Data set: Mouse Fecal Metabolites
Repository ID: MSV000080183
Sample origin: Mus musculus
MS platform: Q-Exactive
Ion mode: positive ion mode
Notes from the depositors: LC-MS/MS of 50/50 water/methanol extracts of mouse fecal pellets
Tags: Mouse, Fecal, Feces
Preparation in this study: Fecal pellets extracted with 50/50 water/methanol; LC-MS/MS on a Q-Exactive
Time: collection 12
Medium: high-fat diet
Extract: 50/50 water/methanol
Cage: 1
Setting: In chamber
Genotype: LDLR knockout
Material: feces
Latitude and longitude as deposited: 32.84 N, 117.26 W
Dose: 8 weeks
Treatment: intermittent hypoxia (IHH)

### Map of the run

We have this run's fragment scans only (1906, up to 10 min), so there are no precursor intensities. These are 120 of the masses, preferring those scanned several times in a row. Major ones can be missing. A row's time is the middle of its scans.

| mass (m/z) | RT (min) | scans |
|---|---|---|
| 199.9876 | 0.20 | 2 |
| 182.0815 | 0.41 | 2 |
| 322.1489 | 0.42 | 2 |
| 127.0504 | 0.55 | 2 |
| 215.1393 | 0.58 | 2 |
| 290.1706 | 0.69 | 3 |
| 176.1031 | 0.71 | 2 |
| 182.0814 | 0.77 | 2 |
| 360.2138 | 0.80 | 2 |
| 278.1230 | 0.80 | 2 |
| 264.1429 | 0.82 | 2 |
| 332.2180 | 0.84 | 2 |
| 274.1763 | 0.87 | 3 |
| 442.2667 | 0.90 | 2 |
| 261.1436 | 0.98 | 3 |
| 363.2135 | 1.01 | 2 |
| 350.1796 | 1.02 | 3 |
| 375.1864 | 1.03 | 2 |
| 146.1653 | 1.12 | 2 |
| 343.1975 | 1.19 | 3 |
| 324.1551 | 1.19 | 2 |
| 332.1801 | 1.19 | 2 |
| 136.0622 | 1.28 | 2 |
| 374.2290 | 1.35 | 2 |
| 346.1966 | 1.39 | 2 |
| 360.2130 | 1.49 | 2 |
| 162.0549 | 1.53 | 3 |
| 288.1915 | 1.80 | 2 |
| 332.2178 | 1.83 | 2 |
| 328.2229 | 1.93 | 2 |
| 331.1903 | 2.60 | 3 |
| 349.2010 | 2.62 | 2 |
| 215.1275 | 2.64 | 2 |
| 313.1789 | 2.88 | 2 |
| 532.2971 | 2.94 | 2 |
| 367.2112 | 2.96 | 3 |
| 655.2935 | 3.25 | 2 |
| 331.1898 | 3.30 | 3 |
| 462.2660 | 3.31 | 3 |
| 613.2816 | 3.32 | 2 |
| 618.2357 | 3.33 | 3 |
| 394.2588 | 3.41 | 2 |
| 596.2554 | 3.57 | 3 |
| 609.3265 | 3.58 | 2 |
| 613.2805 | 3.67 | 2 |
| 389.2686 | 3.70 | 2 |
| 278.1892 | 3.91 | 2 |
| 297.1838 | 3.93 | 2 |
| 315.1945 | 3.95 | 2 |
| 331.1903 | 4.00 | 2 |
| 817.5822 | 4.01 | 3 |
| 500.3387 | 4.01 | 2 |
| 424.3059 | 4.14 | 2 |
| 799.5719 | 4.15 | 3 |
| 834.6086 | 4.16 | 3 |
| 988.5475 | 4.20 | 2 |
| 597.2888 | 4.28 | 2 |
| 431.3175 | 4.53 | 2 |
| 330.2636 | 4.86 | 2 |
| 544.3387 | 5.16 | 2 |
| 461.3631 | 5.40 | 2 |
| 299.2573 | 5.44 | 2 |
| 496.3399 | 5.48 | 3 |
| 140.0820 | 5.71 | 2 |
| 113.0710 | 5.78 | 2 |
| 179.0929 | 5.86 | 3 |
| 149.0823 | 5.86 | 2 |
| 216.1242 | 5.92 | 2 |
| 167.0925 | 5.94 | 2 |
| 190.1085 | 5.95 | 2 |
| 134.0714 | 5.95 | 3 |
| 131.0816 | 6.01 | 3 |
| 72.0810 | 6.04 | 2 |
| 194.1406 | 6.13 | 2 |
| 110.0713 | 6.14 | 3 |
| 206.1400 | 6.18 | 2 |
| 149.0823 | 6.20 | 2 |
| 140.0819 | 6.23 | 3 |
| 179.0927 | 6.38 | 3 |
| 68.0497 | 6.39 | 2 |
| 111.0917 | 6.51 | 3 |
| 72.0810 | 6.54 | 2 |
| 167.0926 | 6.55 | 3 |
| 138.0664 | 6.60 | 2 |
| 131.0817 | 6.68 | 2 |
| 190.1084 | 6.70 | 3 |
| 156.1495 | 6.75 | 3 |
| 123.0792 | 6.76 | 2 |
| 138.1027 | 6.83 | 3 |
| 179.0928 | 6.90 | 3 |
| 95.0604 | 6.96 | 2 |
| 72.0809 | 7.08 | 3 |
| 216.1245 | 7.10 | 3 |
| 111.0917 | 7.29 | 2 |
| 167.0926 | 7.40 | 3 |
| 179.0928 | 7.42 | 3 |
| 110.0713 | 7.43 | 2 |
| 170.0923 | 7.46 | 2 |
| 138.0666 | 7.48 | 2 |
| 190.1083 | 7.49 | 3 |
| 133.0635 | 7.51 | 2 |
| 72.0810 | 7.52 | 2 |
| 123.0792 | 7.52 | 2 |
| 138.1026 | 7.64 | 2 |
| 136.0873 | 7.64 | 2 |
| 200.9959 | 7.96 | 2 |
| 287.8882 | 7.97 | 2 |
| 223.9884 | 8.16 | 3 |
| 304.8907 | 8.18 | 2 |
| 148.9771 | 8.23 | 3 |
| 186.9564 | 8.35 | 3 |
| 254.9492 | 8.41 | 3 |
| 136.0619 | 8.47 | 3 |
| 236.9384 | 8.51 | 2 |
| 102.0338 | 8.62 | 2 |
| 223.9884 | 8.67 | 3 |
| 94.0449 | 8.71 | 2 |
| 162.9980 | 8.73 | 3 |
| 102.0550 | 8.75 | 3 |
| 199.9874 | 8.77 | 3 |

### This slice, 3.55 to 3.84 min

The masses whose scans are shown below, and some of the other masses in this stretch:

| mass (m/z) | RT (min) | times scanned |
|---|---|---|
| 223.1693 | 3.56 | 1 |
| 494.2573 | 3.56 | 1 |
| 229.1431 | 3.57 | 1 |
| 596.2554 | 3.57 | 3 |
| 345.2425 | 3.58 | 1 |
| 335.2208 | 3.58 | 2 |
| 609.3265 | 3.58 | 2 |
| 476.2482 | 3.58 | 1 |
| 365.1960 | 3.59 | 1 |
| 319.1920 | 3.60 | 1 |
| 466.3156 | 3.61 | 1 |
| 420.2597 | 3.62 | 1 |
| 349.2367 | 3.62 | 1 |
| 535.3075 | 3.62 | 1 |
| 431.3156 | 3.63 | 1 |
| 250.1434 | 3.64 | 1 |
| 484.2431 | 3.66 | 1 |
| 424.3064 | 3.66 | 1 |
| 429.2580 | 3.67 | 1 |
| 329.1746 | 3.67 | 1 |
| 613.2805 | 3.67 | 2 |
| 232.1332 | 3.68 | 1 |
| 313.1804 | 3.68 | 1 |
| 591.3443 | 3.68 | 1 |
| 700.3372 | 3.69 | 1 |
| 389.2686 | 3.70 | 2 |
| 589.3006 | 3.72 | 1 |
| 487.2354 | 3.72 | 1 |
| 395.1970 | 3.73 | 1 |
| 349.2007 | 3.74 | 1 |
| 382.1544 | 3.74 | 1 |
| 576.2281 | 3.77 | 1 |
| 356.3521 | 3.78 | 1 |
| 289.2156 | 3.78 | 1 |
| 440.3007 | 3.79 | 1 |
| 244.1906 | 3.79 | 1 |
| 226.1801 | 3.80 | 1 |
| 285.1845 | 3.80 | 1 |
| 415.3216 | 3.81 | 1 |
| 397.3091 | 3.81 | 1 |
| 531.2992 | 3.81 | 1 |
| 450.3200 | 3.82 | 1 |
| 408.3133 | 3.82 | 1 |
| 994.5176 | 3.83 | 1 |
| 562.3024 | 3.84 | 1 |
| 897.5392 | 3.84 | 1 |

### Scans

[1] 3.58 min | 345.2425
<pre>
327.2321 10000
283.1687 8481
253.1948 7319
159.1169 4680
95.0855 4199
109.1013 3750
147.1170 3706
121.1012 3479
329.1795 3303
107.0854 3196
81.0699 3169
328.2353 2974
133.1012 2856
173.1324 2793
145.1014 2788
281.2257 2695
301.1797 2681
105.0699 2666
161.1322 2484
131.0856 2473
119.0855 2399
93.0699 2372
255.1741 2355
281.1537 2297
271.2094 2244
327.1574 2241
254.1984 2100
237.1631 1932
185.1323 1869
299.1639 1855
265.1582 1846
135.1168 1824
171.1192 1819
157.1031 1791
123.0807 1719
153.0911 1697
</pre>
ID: The ion is C22H33O3+. Confidence 1.00.
Peak assignments:
  m/z 81.0699 C6H9+
  m/z 93.0699 C7H9+
  m/z 95.0855 C7H11+
  m/z 105.0699 C8H9+
  m/z 107.0854 C8H11+
  m/z 109.1013 C8H13+
  m/z 119.0855 C9H11+
  m/z 121.1012 C9H13+
  m/z 123.0807 C8H11O+
  m/z 131.0856 C10H11+
  m/z 133.1012 C10H13+
  m/z 135.1168 C10H15+
  m/z 145.1014 C11H13+
  m/z 147.1170 C11H15+ (C11H18O3 lost)
  m/z 153.0911 C9H13O2+ (C13H20O lost)
  m/z 159.1169 C12H15+ (C10H18O3 lost)
  m/z 161.1322 C12H17+ (C10H16O3 lost)
  m/z 173.1324 C13H17+ (C9H16O3 lost)
  m/z 185.1323 C14H17+ (C8H16O3 lost)
  m/z 253.1948 C19H25+ (C3H8O3 lost)
  m/z 255.1741 C18H23O+ (C4H10O2 lost)
  m/z 265.1582 C19H21O+
  m/z 281.2257 C21H29+ (CH2O2 + H2O lost)
  m/z 283.1687 C19H23O2+
  m/z 301.1797 C19H25O3+ (C3H8 lost)
  m/z 327.2321 C22H31O2+ (H2O lost)

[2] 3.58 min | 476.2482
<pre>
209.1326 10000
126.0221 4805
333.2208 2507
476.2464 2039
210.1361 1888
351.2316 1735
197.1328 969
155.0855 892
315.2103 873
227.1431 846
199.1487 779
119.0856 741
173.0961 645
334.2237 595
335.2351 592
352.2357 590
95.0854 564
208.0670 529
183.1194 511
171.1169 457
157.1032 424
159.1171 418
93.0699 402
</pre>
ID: The ion is C26H38NO5S+. Confidence 0.95. Likely class: Steroids and steroid derivatives.
Peak assignments:
  m/z 93.0699 C7H9+
  m/z 95.0854 C7H11+
  m/z 119.0856 C9H11+
  m/z 126.0221 C2H8NO3S+
  m/z 155.0855 C12H11+
  m/z 159.1171 C12H15+
  m/z 171.1169 C13H15+
  m/z 173.0961 C12H13O+
  m/z 183.1194 C11H19S+
  m/z 197.1328 C15H17+
  m/z 199.1487 C15H19+
  m/z 209.1326 C16H17+
  m/z 227.1431 C16H19O+
  m/z 315.2103 C24H27+
  m/z 333.2208 C24H29O+
  m/z 351.2316 C24H31O2+ (C2H7NO3S lost)
  m/z 476.2464 precursor

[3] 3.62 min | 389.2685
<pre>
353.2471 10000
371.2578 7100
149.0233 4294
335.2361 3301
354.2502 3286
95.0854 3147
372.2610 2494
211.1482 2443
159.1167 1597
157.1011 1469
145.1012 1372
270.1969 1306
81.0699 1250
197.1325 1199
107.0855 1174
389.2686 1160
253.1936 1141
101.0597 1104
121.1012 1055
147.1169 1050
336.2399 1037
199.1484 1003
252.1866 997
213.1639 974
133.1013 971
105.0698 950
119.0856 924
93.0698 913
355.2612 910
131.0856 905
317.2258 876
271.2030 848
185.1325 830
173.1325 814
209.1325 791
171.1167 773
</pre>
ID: The ion is C24H37O4+. Confidence 1.00. Likely class: Steroids and steroid derivatives. Possibly formed in the source.
Peak assignments:
  m/z 81.0699 C6H9+
  m/z 93.0698 C7H9+
  m/z 95.0854 C7H11+
  m/z 101.0597 C5H9O2+
  m/z 105.0698 C8H9+
  m/z 107.0855 C8H11+
  m/z 119.0856 C9H11+
  m/z 121.1012 C9H13+
  m/z 131.0856 C10H11+
  m/z 133.1013 C10H13+
  m/z 145.1012 C11H13+
  m/z 147.1169 C11H15+
  m/z 149.0233 C8H5O3+
  m/z 157.1011 C12H13+
  m/z 159.1167 C12H15+
  m/z 171.1167 C13H15+
  m/z 173.1325 C13H17+
  m/z 185.1325 C14H17+
  m/z 197.1325 C15H17+ (C9H20O4 lost)
  m/z 199.1484 C15H19+ (C9H18O4 lost)
  m/z 209.1325 C16H17+
  m/z 211.1482 C16H19+ (C8H18O4 lost)
  m/z 213.1639 C16H21+ (C8H16O4 lost)
  m/z 270.1969 C19H26O+•
  m/z 317.2258 C24H29+
  m/z 335.2361 C24H31O+ (3 H2O lost)
  m/z 353.2471 C24H33O2+ (2 H2O lost)
  m/z 371.2578 C24H35O3+ (H2O lost)
  m/z 389.2686 precursor

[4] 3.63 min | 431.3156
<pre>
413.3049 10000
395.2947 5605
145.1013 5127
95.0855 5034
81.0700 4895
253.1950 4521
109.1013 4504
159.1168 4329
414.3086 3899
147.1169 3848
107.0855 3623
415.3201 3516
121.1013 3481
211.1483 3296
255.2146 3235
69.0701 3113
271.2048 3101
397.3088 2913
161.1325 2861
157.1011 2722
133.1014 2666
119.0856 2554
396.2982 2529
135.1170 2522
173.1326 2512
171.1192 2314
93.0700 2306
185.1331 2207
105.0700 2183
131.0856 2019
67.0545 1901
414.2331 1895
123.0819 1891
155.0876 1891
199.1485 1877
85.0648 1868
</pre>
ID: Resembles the [M+H]+ spectrum of 9-acetyl-17-hydroxy-10,14-dimethyl-20-oxahexacyclo[11.9.0.0<2,10>.0<4,9>.0<14, 19>.0<19,21>]docosane (CC(=O)C12CCCCC1CC1C3CC4OC45CC(O)CCC5(C)C3CCC12C, m/z 387.2894); the precursor differs by +C2H4O. So [M+H]+ of C27H42O4. Treat the relationship as a lead only.
Peak assignments:
  m/z 67.0545 C5H7+
  m/z 81.0700 C6H9+
  m/z 93.0700 C7H9+
  m/z 95.0855 C7H11+
  m/z 105.0700 C8H9+
  m/z 107.0855 C8H11+
  m/z 109.1013 C8H13+
  m/z 119.0856 C9H11+
  m/z 121.1013 C9H13+
  m/z 131.0856 C10H11+
  m/z 133.1014 C10H13+
  m/z 135.1170 C10H15+
  m/z 145.1013 C11H13+
  m/z 147.1169 C11H15+
  m/z 157.1011 C12H13+
  m/z 159.1168 C12H15+
  m/z 161.1325 C12H17+
  m/z 173.1326 C13H17+
  m/z 185.1331 C14H17+
  m/z 199.1485 C15H19+
  m/z 211.1483 C16H19+
  m/z 271.2048 C19H27O+ (C8H16O3 lost)
  m/z 395.2947 C27H39O2+ (2 H2O lost)
  m/z 413.3049 C27H41O3+ (H2O lost)

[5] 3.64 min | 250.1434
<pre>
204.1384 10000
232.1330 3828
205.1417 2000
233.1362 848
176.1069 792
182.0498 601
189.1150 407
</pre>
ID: The ion is C14H20NO3+. Confidence 1.00.
Peak assignments:
  m/z 176.1069 C11H14NO+ (C3H6O2 lost)
  m/z 204.1384 C13H18NO+ (CH2O2 lost)
  m/z 232.1330 C14H18NO2+ (H2O lost)

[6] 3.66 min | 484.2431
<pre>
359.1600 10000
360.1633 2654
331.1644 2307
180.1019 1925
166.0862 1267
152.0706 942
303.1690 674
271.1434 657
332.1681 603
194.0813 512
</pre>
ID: Ion C26H34N3O6+, likely [M+H]+ of C26H33N3O6; structure open. Confidence 0.93. Likely class: Tetrapyrroles and derivatives.
Peak assignments:
  m/z 152.0706 C8H10NO2+
  m/z 166.0862 C9H12NO2+
  m/z 180.1019 C10H14NO2+
  m/z 194.0813 C10H12NO3+
  m/z 271.1434 C16H19N2O2+
  m/z 303.1690 C17H23N2O3+ (C9H11NO3 lost)
  m/z 331.1644 C18H23N2O4+ (C8H11NO2 lost)
  m/z 359.1600 C19H23N2O5+ (C7H11NO lost)

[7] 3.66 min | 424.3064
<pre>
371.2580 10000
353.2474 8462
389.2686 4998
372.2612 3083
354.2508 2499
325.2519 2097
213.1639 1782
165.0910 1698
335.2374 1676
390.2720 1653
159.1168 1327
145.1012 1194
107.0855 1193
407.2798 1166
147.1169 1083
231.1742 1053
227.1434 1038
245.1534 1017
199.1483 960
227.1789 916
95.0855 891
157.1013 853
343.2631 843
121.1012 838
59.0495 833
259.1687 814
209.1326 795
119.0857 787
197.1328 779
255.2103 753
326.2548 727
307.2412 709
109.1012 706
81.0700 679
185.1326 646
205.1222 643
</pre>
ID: Likely 3-alpha-7-beta-12-keto, CC(CCC(=O)O)C1CCC2C3C(O)CC4CC(O)CCC4(C)C3CC(=O)C12C or a close isomer (C24H38O5, [M+NH4]+). Confidence 0.85. Likely class: Steroids and steroid derivatives.
Structure candidates for C24H38O5 [M+NH4]+, most likely first:
  47% 3-alpha-7-beta-12-keto, CC(CCC(=O)O)C1CCC2C3C(O)CC4CC(O)CCC4(C)C3CC(=O)C12C
  5% CC(CCC(=O)O)C1CCC2C3C(=O)C(O)C4CC(O)CCC4(C)C3CCC12C
  4% 3alpha,12beta-Dihydroxy-11-oxo-5beta-cholan-24-oic Acid, CC(CCC(=O)O)C1CCC2C3CCC4CC(O)CCC4(C)C3C(=O)C(O)C12C
  3% CC(CCC(=O)O)C1CCC2C3OC(=O)CC4CC(O)CCC4(C)C3CCC12C
  3% CC(CCC(=O)O)C1CC(=O)C2C3CCC4CC(O)CCC4(C)C3CC(O)C12C
  38% other
Peak assignments:
  m/z 59.0495 C3H7O+
  m/z 81.0700 C6H9+
  m/z 95.0855 C7H11+
  m/z 107.0855 C8H11+
  m/z 109.1012 C8H13+
  m/z 119.0857 C9H11+
  m/z 121.1012 C9H13+
  m/z 145.1012 C11H13+
  m/z 147.1169 C11H15+
  m/z 157.1013 C12H13+
  m/z 159.1168 C12H15+
  m/z 165.0910 C10H13O2+
  m/z 185.1326 C14H17+
  m/z 197.1328 C15H17+
  m/z 199.1483 C15H19+
  m/z 205.1222 C13H17O2+
  m/z 209.1326 C16H17+
  m/z 213.1639 C16H21+
  m/z 227.1434 C16H19O+
  m/z 227.1789 C17H23+
  m/z 231.1742 C16H23O+ (C8H19NO4 lost)
  m/z 307.2412 C23H31+
  m/z 325.2519 C23H33O+
  m/z 335.2374 C24H31O+
  m/z 343.2631 C23H35O2+
  m/z 353.2474 C24H33O2+
  m/z 371.2580 C24H35O3+ (2 H2O + NH3 lost)
  m/z 389.2686 C24H37O4+ (H2O + NH3 lost)
  m/z 407.2798 C24H39O5+ (NH3 lost)

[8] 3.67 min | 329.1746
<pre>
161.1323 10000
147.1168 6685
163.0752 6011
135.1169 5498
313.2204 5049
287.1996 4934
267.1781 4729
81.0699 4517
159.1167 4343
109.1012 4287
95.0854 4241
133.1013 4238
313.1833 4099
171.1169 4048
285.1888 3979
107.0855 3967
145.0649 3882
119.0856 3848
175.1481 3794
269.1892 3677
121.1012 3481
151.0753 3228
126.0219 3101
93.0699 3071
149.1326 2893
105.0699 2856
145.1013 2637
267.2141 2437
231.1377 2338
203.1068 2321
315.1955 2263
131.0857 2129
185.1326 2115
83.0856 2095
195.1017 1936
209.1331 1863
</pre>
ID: The ion is C20H25O4+. Confidence 0.99.
Structure candidates for C20H24O4 [M+H]+, most likely first:
  27% Crocetin, CC(C=CC=C(C)C(=O)O)=CC=CC=C(C)C=CC=C(C)C(=O)O
  73% other
Peak assignments:
  m/z 81.0699 C6H9+
  m/z 83.0856 C6H11+
  m/z 93.0699 C7H9+
  m/z 95.0854 C7H11+
  m/z 105.0699 C8H9+
  m/z 107.0855 C8H11+
  m/z 109.1012 C8H13+
  m/z 119.0856 C9H11+
  m/z 121.1012 C9H13+
  m/z 131.0857 C10H11+ (C10H14O4 lost)
  m/z 133.1013 C10H13+ (C10H12O4 lost)
  m/z 135.1169 C10H15+ (C10H10O4 lost)
  m/z 145.0649 C10H9O+ (C10H16O3 lost)
  m/z 145.1013 C11H13+ (C9H12O4 lost)
  m/z 147.1168 C11H15+ (C9H10O4 lost)
  m/z 149.1326 C11H17+ (C9H8O4 lost)
  m/z 151.0753 C9H11O2+ (C11H14O2 lost)
  m/z 159.1167 C12H15+ (C8H10O4 lost)
  m/z 161.1323 C12H17+ (C8H8O4 lost)
  m/z 163.0752 C10H11O2+ (C10H14O2 lost)
  m/z 171.1169 C13H15+ (C7H10O4 lost)
  m/z 175.1481 C13H19+ (C7H6O4 lost)
  m/z 185.1326 C14H17+ (C6H8O4 lost)
  m/z 195.1017 C11H15O3+ (C9H10O lost)
  m/z 203.1068 C13H15O2+ (C7H10O2 lost)
  m/z 209.1331 C16H17+ (C4H8O4 lost)
  m/z 231.1377 C15H19O2+ (C5H6O2 lost)

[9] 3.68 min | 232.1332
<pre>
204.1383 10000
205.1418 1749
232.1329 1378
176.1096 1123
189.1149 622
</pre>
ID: The ion is C14H18NO2+. This ion alone may not settle the call. Confidence 0.97.
Peak assignments:
  m/z 204.1383 C13H18NO+ (CO lost)
  m/z 232.1329 precursor

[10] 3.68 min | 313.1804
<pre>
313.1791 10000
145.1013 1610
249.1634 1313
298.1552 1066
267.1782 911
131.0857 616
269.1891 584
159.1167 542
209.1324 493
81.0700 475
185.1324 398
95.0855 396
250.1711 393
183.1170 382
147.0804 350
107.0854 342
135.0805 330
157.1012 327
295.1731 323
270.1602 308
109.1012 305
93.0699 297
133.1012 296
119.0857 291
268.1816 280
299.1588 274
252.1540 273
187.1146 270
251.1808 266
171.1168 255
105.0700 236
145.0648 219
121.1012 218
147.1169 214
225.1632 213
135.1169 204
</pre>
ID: The ion is C20H25O3+. Confidence 1.00.
Peak assignments:
  m/z 81.0700 C6H9+
  m/z 93.0699 C7H9+
  m/z 95.0855 C7H11+
  m/z 105.0700 C8H9+
  m/z 107.0854 C8H11+
  m/z 109.1012 C8H13+
  m/z 119.0857 C9H11+ (C11H14O3 lost)
  m/z 121.1012 C9H13+ (C11H12O3 lost)
  m/z 131.0857 C10H11+ (C10H14O3 lost)
  m/z 133.1012 C10H13+ (C10H12O3 lost)
  m/z 135.0805 C9H11O+ (C11H14O2 lost)
  m/z 135.1169 C10H15+ (C10H10O3 lost)
  m/z 145.0648 C10H9O+ (C10H16O2 lost)
  m/z 145.1013 C11H13+ (C9H12O3 lost)
  m/z 147.0804 C10H11O+ (C10H14O2 lost)
  m/z 147.1169 C11H15+ (C9H10O3 lost)
  m/z 157.1012 C12H13+ (C8H12O3 lost)
  m/z 159.1167 C12H15+ (C8H10O3 lost)
  m/z 171.1168 C13H15+ (C7H10O3 lost)
  m/z 183.1170 C14H15+ (C6H10O3 lost)
  m/z 185.1324 C14H17+ (C6H8O3 lost)
  m/z 209.1324 C16H17+ (C4H8O3 lost)
  m/z 225.1632 C17H21+ (C3H4O3 lost)
  m/z 249.1634 C19H21+ (CH2O2 + H2O lost)
  m/z 250.1711 C19H22+•
  m/z 251.1808 C19H23+ (CH2O3 lost)
  m/z 269.1891 C19H25O+ (CO2 lost)
  m/z 270.1602 C18H22O2+•
  m/z 298.1552 C19H22O3+•
  m/z 313.1791 precursor

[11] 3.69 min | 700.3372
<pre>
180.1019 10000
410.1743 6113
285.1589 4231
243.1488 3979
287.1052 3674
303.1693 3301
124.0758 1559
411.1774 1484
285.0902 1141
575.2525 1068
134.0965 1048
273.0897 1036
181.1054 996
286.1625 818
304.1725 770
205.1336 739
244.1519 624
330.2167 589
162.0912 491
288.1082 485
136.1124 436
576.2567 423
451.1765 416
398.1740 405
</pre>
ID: Ion C35H50N5O8S+, likely [M+H]+ of C35H49N5O8S; structure open. Confidence 0.93. Likely class: Tetrapyrroles and derivatives.
Structure candidates for C35H49N5O8S [M+H]+, most likely first:
  6% CCC1=C(C)C(Cc2[nH]c(Cc3[nH]c(CC4NC(=O)C(C)=C4CC)c(C)c3CCC(=O)O)c(CCC(=O)NCCS(=O)(=O)O)c2C)NC1=O (in silico)
  5% CCC1=C(C)C(Cc2[nH]c(Cc3[nH]c(CC4NC(=O)C(C)=C4CC)c(C)c3CCC(=O)NCCS(=O)(=O)O)c(CCC(=O)O)c2C)NC1=O (in silico)
  89% other
Peak assignments:
  m/z 124.0758 C7H10NO+
  m/z 134.0965 C9H12N+
  m/z 136.1124 C9H14N+
  m/z 162.0912 C10H12NO+
  m/z 180.1019 C10H14NO2+
  m/z 205.1336 C12H17N2O+
  m/z 243.1488 C15H19N2O+
  m/z 330.2167 C19H28N3O2+
  m/z 410.1743 C19H28N3O5S+
  m/z 575.2525 C28H39N4O7S+ (C7H11NO lost)

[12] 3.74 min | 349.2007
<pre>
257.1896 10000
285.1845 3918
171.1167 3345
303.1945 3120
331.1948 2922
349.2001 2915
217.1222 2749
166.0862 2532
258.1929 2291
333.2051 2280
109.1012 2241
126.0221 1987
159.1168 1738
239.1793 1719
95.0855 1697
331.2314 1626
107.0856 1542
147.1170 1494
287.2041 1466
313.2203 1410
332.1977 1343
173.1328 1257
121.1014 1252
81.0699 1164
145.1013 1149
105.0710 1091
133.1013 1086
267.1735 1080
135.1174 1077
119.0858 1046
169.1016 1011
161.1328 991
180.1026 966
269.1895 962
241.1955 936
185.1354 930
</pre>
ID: Ion C20H29O5+, likely [M+H]+ of C20H28O5; structure open. Confidence 0.93.
Structure candidates for C20H28O5 [M+H]+, most likely first:
  6% Gibberellin A53, C=C1CC23CC1(O)CCC2C1(C)CCCC(C)(C(=O)O)C1C3C(=O)O
  5% Gibberellin A14, C=C1CC23CC1CCC2C1(C)CCC(O)C(C)(C(=O)O)C1C3C(=O)O
  89% other
Peak assignments:
  m/z 81.0699 C6H9+
  m/z 95.0855 C7H11+
  m/z 107.0856 C8H11+
  m/z 109.1012 C8H13+
  m/z 119.0858 C9H11+
  m/z 121.1014 C9H13+
  m/z 133.1013 C10H13+
  m/z 135.1174 C10H15+
  m/z 145.1013 C11H13+
  m/z 147.1170 C11H15+
  m/z 159.1168 C12H15+ (C8H14O5 lost)
  m/z 161.1328 C12H17+ (C8H12O5 lost)
  m/z 169.1016 C13H13+ (C7H16O5 lost)
  m/z 171.1167 C13H15+ (C7H14O5 lost)
  m/z 173.1328 C13H17+ (C7H12O5 lost)
  m/z 217.1222 C14H17O2+ (C6H12O3 lost)
  m/z 239.1793 C18H23+ (C2H6O5 lost)
  m/z 241.1955 C18H25+ (C2H4O5 lost)
  m/z 257.1896 C18H25O+ (C2H4O4 lost)
  m/z 267.1735 C19H23O+
  m/z 269.1895 C19H25O+ (CH4O4 lost)
  m/z 285.1845 C19H25O2+ (CH2O2 + H2O lost)
  m/z 303.1945 C19H27O3+ (CH2O2 lost)
  m/z 349.2001 precursor

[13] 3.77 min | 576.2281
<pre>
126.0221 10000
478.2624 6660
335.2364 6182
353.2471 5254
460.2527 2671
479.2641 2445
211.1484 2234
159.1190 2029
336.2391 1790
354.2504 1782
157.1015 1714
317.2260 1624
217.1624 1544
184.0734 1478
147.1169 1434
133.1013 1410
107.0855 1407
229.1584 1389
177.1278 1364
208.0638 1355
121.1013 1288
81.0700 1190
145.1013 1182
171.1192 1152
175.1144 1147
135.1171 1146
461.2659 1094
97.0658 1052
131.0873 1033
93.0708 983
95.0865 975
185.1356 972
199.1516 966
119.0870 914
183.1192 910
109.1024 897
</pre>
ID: The ion is C26H42NO9S2+. Confidence 0.99. Likely class: Steroids and steroid derivatives.
Peak assignments:
  m/z 81.0700 C6H9+
  m/z 93.0708 C7H9+
  m/z 95.0865 C7H11+
  m/z 97.0658 C6H9O+
  m/z 107.0855 C8H11+
  m/z 121.1013 C9H13+
  m/z 126.0221 C2H8NO3S+
  m/z 133.1013 C10H13+
  m/z 135.1171 C10H15+
  m/z 145.1013 C11H13+
  m/z 147.1169 C11H15+
  m/z 157.1015 C12H13+
  m/z 175.1144 C9H19OS+
  m/z 177.1278 C12H17O+
  m/z 185.1356 C11H21S+
  m/z 199.1516 C12H23S+
  m/z 208.0638 C7H14NO4S+
  m/z 211.1484 C16H19+
  m/z 217.1624 C12H25OS+
  m/z 229.1584 C16H21O+
  m/z 317.2260 C24H29+
  m/z 335.2364 C24H31O+
  m/z 353.2471 C24H33O2+
  m/z 478.2624 C26H40NO5S+ (H2O4S lost)

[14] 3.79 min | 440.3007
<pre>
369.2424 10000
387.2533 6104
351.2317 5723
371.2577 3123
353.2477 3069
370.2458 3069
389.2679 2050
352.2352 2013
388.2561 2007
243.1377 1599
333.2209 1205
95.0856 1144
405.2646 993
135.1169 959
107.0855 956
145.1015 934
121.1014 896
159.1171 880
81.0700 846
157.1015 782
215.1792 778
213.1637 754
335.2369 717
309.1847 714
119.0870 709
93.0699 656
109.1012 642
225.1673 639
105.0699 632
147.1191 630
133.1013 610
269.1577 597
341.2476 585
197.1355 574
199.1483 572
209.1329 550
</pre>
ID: Ion C24H42NO6+, likely [M+NH4]+ of C24H38O6; structure open. Confidence 0.99. Likely class: Steroids and steroid derivatives.
Structure candidates for C24H38O6 [M+NH4]+, most likely first:
  8% CC(CCC(=O)O)C1CCC2C3C(=O)C(O)C4CC(O)CCC4(C)C3CC(O)C12C
  5% CC(CCC(=O)O)C1CCC2C3C(O)CC4CC(O)CCC4(C)C3C(O)C(=O)C12C
  87% other
Peak assignments:
  m/z 81.0700 C6H9+
  m/z 93.0699 C7H9+
  m/z 95.0856 C7H11+
  m/z 105.0699 C8H9+
  m/z 107.0855 C8H11+
  m/z 109.1012 C8H13+
  m/z 121.1014 C9H13+
  m/z 133.1013 C10H13+
  m/z 135.1169 C10H15+
  m/z 145.1015 C11H13+
  m/z 157.1015 C12H13+
  m/z 159.1171 C12H15+
  m/z 199.1483 C15H19+
  m/z 209.1329 C16H17+
  m/z 213.1637 C16H21+
  m/z 215.1792 C16H23+
  m/z 309.1847 C21H25O2+
  m/z 341.2476 C23H33O2+
  m/z 351.2317 C24H31O2+
  m/z 369.2424 C24H33O3+
  m/z 387.2533 C24H35O4+ (2 H2O + NH3 lost)
  m/z 405.2646 C24H37O5+ (H2O + NH3 lost)

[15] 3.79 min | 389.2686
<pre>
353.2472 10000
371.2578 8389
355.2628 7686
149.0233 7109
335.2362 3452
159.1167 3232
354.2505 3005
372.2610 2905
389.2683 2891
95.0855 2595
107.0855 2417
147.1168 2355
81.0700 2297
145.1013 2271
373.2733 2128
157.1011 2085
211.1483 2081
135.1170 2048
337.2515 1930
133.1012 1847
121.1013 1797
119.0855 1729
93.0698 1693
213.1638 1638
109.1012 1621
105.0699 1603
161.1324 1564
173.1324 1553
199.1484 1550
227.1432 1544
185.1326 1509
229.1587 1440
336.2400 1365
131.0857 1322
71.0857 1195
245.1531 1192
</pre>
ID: Comes out with scan 7, and together they fit one molecule, C24H38O5, as [M+NH4]+ there and [M+H-H2O]+ here. So this ion is probably C24H37O4+.
Peak assignments:
  m/z 71.0857 C5H11+
  m/z 81.0700 C6H9+
  m/z 93.0698 C7H9+
  m/z 95.0855 C7H11+
  m/z 105.0699 C8H9+
  m/z 107.0855 C8H11+
  m/z 109.1012 C8H13+
  m/z 119.0855 C9H11+
  m/z 121.1013 C9H13+
  m/z 131.0857 C10H11+
  m/z 133.1012 C10H13+
  m/z 135.1170 C10H15+
  m/z 145.1013 C11H13+
  m/z 147.1168 C11H15+
  m/z 149.0233 C8H5O3+
  m/z 157.1011 C12H13+
  m/z 159.1167 C12H15+
  m/z 161.1324 C12H17+
  m/z 173.1324 C13H17+
  m/z 185.1326 C14H17+
  m/z 199.1484 C15H19+ (C9H18O4 lost)
  m/z 211.1483 C16H19+ (C8H18O4 lost)
  m/z 213.1638 C16H21+ (C8H16O4 lost)
  m/z 227.1432 C16H19O+ (C8H18O3 lost)
  m/z 229.1587 C16H21O+ (C8H16O3 lost)
  m/z 245.1531 C16H21O2+ (C8H16O2 lost)
  m/z 335.2362 C24H31O+ (3 H2O lost)
  m/z 353.2472 C24H33O2+ (2 H2O lost)
  m/z 371.2578 C24H35O3+ (H2O lost)
  m/z 389.2683 precursor

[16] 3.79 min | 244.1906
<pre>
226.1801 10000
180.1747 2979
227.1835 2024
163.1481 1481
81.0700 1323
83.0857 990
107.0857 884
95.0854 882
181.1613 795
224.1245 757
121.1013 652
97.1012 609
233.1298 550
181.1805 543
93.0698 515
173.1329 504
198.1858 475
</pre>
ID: Ion C13H26NO3+, likely [M+H]+ of C13H25NO3; structure open. Confidence 0.97. Likely class: Fatty Acyls.
Structure candidates for C13H25NO3 [M+H]+, most likely first:
  21% 13-amino-13-oxotridecanoic acid, NC(=O)CCCCCCCCCCCC(=O)O (in silico)
  79% other
Peak assignments:
  m/z 81.0700 C6H9+ (C7H17NO3 lost)
  m/z 83.0857 C6H11+ (C7H15NO3 lost)
  m/z 93.0698 C7H9+
  m/z 95.0854 C7H11+ (C6H15NO3 lost)
  m/z 97.1012 C7H13+ (C6H13NO3 lost)
  m/z 107.0857 C8H11+
  m/z 121.1013 C9H13+
  m/z 163.1481 C12H19+
  m/z 173.1329 C13H17+
  m/z 180.1747 C12H22N+ (CH2O2 + H2O lost)
  m/z 198.1858 C12H24NO+ (CH2O2 lost)
  m/z 226.1801 C13H24NO2+ (H2O lost)

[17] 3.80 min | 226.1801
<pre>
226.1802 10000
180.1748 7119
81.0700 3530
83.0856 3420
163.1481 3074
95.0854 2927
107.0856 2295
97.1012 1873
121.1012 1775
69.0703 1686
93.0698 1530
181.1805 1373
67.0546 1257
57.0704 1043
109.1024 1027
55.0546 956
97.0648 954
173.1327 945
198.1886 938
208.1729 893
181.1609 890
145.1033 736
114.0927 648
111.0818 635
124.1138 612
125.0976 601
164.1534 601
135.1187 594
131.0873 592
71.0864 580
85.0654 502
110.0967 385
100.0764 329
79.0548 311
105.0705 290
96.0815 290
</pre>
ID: Comes out with scan 16, and together they fit one molecule, C13H25NO3, as [M+H]+ there and [M+H-H2O]+ here. The ion is then C13H24NO2+.
Peak assignments:
  m/z 55.0546 C4H7+ (C9H17NO2 lost)
  m/z 57.0704 C4H9+ (C9H15NO2 lost)
  m/z 67.0546 C5H7+ (C8H17NO2 lost)
  m/z 69.0703 C5H9+ (C8H15NO2 lost)
  m/z 71.0864 C5H11+ (C8H13NO2 lost)
  m/z 79.0548 C6H7+ (C7H17NO2 lost)
  m/z 81.0700 C6H9+ (C7H15NO2 lost)
  m/z 83.0856 C6H11+ (C7H13NO2 lost)
  m/z 85.0654 C5H9O+ (C8H15NO lost)
  m/z 93.0698 C7H9+ (C6H15NO2 lost)
  m/z 95.0854 C7H11+ (C6H13NO2 lost)
  m/z 96.0815 C6H10N+ (C7H14O2 lost)
  m/z 97.0648 C6H9O+ (C7H15NO lost)
  m/z 97.1012 C7H13+ (C6H11NO2 lost)
  m/z 100.0764 C5H10NO+ (C8H14O lost)
  m/z 107.0856 C8H11+ (C5H13NO2 lost)
  m/z 110.0967 C7H12N+ (C6H12O2 lost)
  m/z 121.1012 C9H13+ (C4H11NO2 lost)
  m/z 163.1481 C12H19+ (CH5NO2 lost)
  m/z 180.1748 C12H22N+ (CH2O2 lost)
  m/z 226.1802 precursor

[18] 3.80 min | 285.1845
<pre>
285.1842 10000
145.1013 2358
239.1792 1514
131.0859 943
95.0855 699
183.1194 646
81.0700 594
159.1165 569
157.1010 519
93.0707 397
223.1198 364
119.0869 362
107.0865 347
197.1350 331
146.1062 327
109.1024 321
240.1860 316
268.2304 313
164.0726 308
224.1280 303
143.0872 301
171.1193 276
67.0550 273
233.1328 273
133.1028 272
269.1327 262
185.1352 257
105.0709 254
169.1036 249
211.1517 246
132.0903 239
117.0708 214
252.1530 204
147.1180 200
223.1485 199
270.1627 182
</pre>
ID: The ion is C19H25O2+. Confidence 1.00.
Peak assignments:
  m/z 67.0550 C5H7+
  m/z 81.0700 C6H9+
  m/z 93.0707 C7H9+ (C12H16O2 lost)
  m/z 95.0855 C7H11+ (C12H14O2 lost)
  m/z 105.0709 C8H9+ (C11H16O2 lost)
  m/z 107.0865 C8H11+ (C11H14O2 lost)
  m/z 117.0708 C9H9+ (C10H16O2 lost)
  m/z 131.0859 C10H11+ (C9H14O2 lost)
  m/z 145.1013 C11H13+ (C8H12O2 lost)
  m/z 157.1010 C12H13+ (C7H12O2 lost)
  m/z 159.1165 C12H15+ (C7H10O2 lost)
  m/z 223.1485 C17H19+ (C2H6O2 lost)
  m/z 233.1328 C18H17+
  m/z 239.1792 C18H23+ (CH2O2 lost)
  m/z 240.1860 C18H24+•
  m/z 285.1842 precursor

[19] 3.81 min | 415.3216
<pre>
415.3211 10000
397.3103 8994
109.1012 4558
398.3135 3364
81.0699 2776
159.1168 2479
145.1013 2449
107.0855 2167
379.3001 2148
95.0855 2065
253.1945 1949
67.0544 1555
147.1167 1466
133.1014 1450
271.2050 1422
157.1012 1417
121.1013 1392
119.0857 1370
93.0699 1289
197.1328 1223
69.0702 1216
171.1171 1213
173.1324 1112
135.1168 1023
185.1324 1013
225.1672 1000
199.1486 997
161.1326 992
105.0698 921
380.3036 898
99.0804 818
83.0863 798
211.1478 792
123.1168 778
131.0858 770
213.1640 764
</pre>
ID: The ion is C27H43O3+. Confidence 1.00. Likely class: Steroids and steroid derivatives.
Peak assignments:
  m/z 67.0544 C5H7+
  m/z 69.0702 C5H9+
  m/z 81.0699 C6H9+
  m/z 83.0863 C6H11+
  m/z 93.0699 C7H9+
  m/z 95.0855 C7H11+
  m/z 99.0804 C6H11O+
  m/z 105.0698 C8H9+
  m/z 107.0855 C8H11+
  m/z 109.1012 C8H13+
  m/z 119.0857 C9H11+
  m/z 121.1013 C9H13+
  m/z 123.1168 C9H15+
  m/z 131.0858 C10H11+
  m/z 133.1014 C10H13+
  m/z 135.1168 C10H15+
  m/z 145.1013 C11H13+
  m/z 147.1167 C11H15+
  m/z 157.1012 C12H13+
  m/z 159.1168 C12H15+
  m/z 161.1326 C12H17+
  m/z 171.1171 C13H15+
  m/z 173.1324 C13H17+
  m/z 185.1324 C14H17+
  m/z 197.1328 C15H17+
  m/z 199.1486 C15H19+
  m/z 211.1478 C16H19+
  m/z 213.1640 C16H21+
  m/z 253.1945 C19H25+ (C8H18O3 lost)
  m/z 271.2050 C19H27O+ (C8H16O2 lost)
  m/z 379.3001 C27H39O+ (2 H2O lost)
  m/z 397.3103 C27H41O2+ (H2O lost)
  m/z 415.3211 precursor

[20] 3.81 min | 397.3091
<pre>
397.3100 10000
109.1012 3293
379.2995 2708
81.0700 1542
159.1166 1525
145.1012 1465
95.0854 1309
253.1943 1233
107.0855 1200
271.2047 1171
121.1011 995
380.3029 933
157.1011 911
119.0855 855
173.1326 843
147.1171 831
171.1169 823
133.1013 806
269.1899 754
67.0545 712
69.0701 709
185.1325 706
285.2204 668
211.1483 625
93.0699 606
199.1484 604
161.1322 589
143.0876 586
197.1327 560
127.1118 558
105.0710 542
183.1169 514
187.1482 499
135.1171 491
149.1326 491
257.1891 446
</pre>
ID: The ion is C27H41O2+. Confidence 1.00. Likely class: Steroids and steroid derivatives.
Peak assignments:
  m/z 67.0545 C5H7+
  m/z 69.0701 C5H9+
  m/z 81.0700 C6H9+
  m/z 93.0699 C7H9+
  m/z 95.0854 C7H11+
  m/z 107.0855 C8H11+
  m/z 109.1012 C8H13+
  m/z 119.0855 C9H11+
  m/z 121.1011 C9H13+
  m/z 127.1118 C8H15O+
  m/z 133.1013 C10H13+
  m/z 135.1171 C10H15+
  m/z 145.1012 C11H13+
  m/z 147.1171 C11H15+
  m/z 149.1326 C11H17+
  m/z 157.1011 C12H13+
  m/z 159.1166 C12H15+
  m/z 161.1322 C12H17+
  m/z 171.1169 C13H15+
  m/z 173.1326 C13H17+
  m/z 183.1169 C14H15+
  m/z 185.1325 C14H17+
  m/z 187.1482 C14H19+
  m/z 197.1327 C15H17+
  m/z 199.1484 C15H19+ (C12H22O2 lost)
  m/z 211.1483 C16H19+ (C11H22O2 lost)
  m/z 253.1943 C19H25+ (C8H16O2 lost)
  m/z 257.1891 C18H25O+ (C9H16O lost)
  m/z 269.1899 C19H25O+ (C8H16O lost)
  m/z 271.2047 C19H27O+ (C8H14O lost)
  m/z 285.2204 C20H29O+ (C7H12O lost)
  m/z 379.2995 C27H39O+ (H2O lost)
  m/z 397.3100 precursor

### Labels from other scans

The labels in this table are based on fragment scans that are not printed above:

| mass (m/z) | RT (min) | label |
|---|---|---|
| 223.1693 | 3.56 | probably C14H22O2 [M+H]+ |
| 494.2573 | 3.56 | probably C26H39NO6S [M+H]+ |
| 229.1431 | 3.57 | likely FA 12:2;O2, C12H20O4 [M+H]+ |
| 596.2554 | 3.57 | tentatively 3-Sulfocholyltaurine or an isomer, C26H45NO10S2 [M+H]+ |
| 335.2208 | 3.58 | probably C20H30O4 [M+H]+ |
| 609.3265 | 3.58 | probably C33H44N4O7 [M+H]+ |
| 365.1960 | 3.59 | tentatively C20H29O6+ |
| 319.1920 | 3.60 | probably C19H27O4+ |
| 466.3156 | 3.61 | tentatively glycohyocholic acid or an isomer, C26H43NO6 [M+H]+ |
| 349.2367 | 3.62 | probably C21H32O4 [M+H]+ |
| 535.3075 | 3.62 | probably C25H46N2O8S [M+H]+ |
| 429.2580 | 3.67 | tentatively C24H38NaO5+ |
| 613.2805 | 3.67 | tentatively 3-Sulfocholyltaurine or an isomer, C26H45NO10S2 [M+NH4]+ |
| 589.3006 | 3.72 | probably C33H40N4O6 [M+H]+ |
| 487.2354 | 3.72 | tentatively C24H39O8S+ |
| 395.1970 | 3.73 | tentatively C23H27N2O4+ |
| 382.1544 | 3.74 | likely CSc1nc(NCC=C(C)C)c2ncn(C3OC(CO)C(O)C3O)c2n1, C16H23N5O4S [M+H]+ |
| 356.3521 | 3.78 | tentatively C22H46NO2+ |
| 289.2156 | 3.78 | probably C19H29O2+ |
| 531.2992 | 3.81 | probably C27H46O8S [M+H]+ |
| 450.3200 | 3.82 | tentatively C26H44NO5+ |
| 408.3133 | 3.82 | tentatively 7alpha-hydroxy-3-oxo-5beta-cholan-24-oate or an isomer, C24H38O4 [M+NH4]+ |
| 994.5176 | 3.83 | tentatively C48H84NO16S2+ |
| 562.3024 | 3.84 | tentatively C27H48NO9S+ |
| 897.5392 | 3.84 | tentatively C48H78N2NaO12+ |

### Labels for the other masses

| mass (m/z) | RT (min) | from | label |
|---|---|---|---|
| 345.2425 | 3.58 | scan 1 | C22H33O3+ |
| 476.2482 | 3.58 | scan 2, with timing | probably [M+H-H2O]+ of the molecule that gives 494.2573 (C26H39NO6S) |
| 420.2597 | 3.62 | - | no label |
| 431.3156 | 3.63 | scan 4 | probably C27H42O4 [M+H]+ |
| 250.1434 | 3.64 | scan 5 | C14H20NO3+ |
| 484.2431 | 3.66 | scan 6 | probably C26H33N3O6 [M+H]+ |
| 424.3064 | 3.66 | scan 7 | likely 3-alpha-7-beta-12-keto or an isomer, C24H38O5 [M+NH4]+ |
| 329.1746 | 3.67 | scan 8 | C20H25O4+ |
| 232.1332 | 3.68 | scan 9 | probably C14H18NO2+ |
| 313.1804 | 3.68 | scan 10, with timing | probably [M+H-2H2O]+ of the molecule that gives 349.2007 (C20H28O5) |
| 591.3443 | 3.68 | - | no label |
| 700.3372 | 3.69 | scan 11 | probably C35H49N5O8S [M+H]+ |
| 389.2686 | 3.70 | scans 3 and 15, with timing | probably [M+H-H2O]+ of the molecule that gives 424.3064 (likely 3-alpha-7-beta-12-keto or an isomer) |
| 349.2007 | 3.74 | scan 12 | probably C20H28O5 [M+H]+ |
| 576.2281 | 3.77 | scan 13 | C26H42NO9S2+ |
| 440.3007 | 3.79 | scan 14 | probably C24H38O6 [M+NH4]+ |
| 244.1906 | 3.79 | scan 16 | probably C13H25NO3 [M+H]+ |
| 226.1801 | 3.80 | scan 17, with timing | probably [M+H-H2O]+ of the molecule that gives 244.1906 (C13H25NO3) |
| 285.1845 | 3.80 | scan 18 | C19H25O2+ |
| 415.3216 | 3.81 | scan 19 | C27H43O3+ |
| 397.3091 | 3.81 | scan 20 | C27H41O2+ |

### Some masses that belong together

- At 3.56 min, 2 masses probably come from one molecule, C26H39NO6S: 494.2573 [M+H]+ and 476.2482 [M+H-H2O]+.
- At 3.66 min, 2 masses probably come from one molecule, likely 3-alpha-7-beta-12-keto or an isomer (C24H38O5): 424.3064 [M+NH4]+ and 389.2686 [M+H-H2O]+.
- At 3.74 min, 2 masses probably come from one molecule, C20H28O5: 349.2007 [M+H]+ and 313.1804 [M+H-2H2O]+.
- At 3.79 min, 2 masses probably come from one molecule, C13H25NO3: 244.1906 [M+H]+ and 226.1801 [M+H-H2O]+.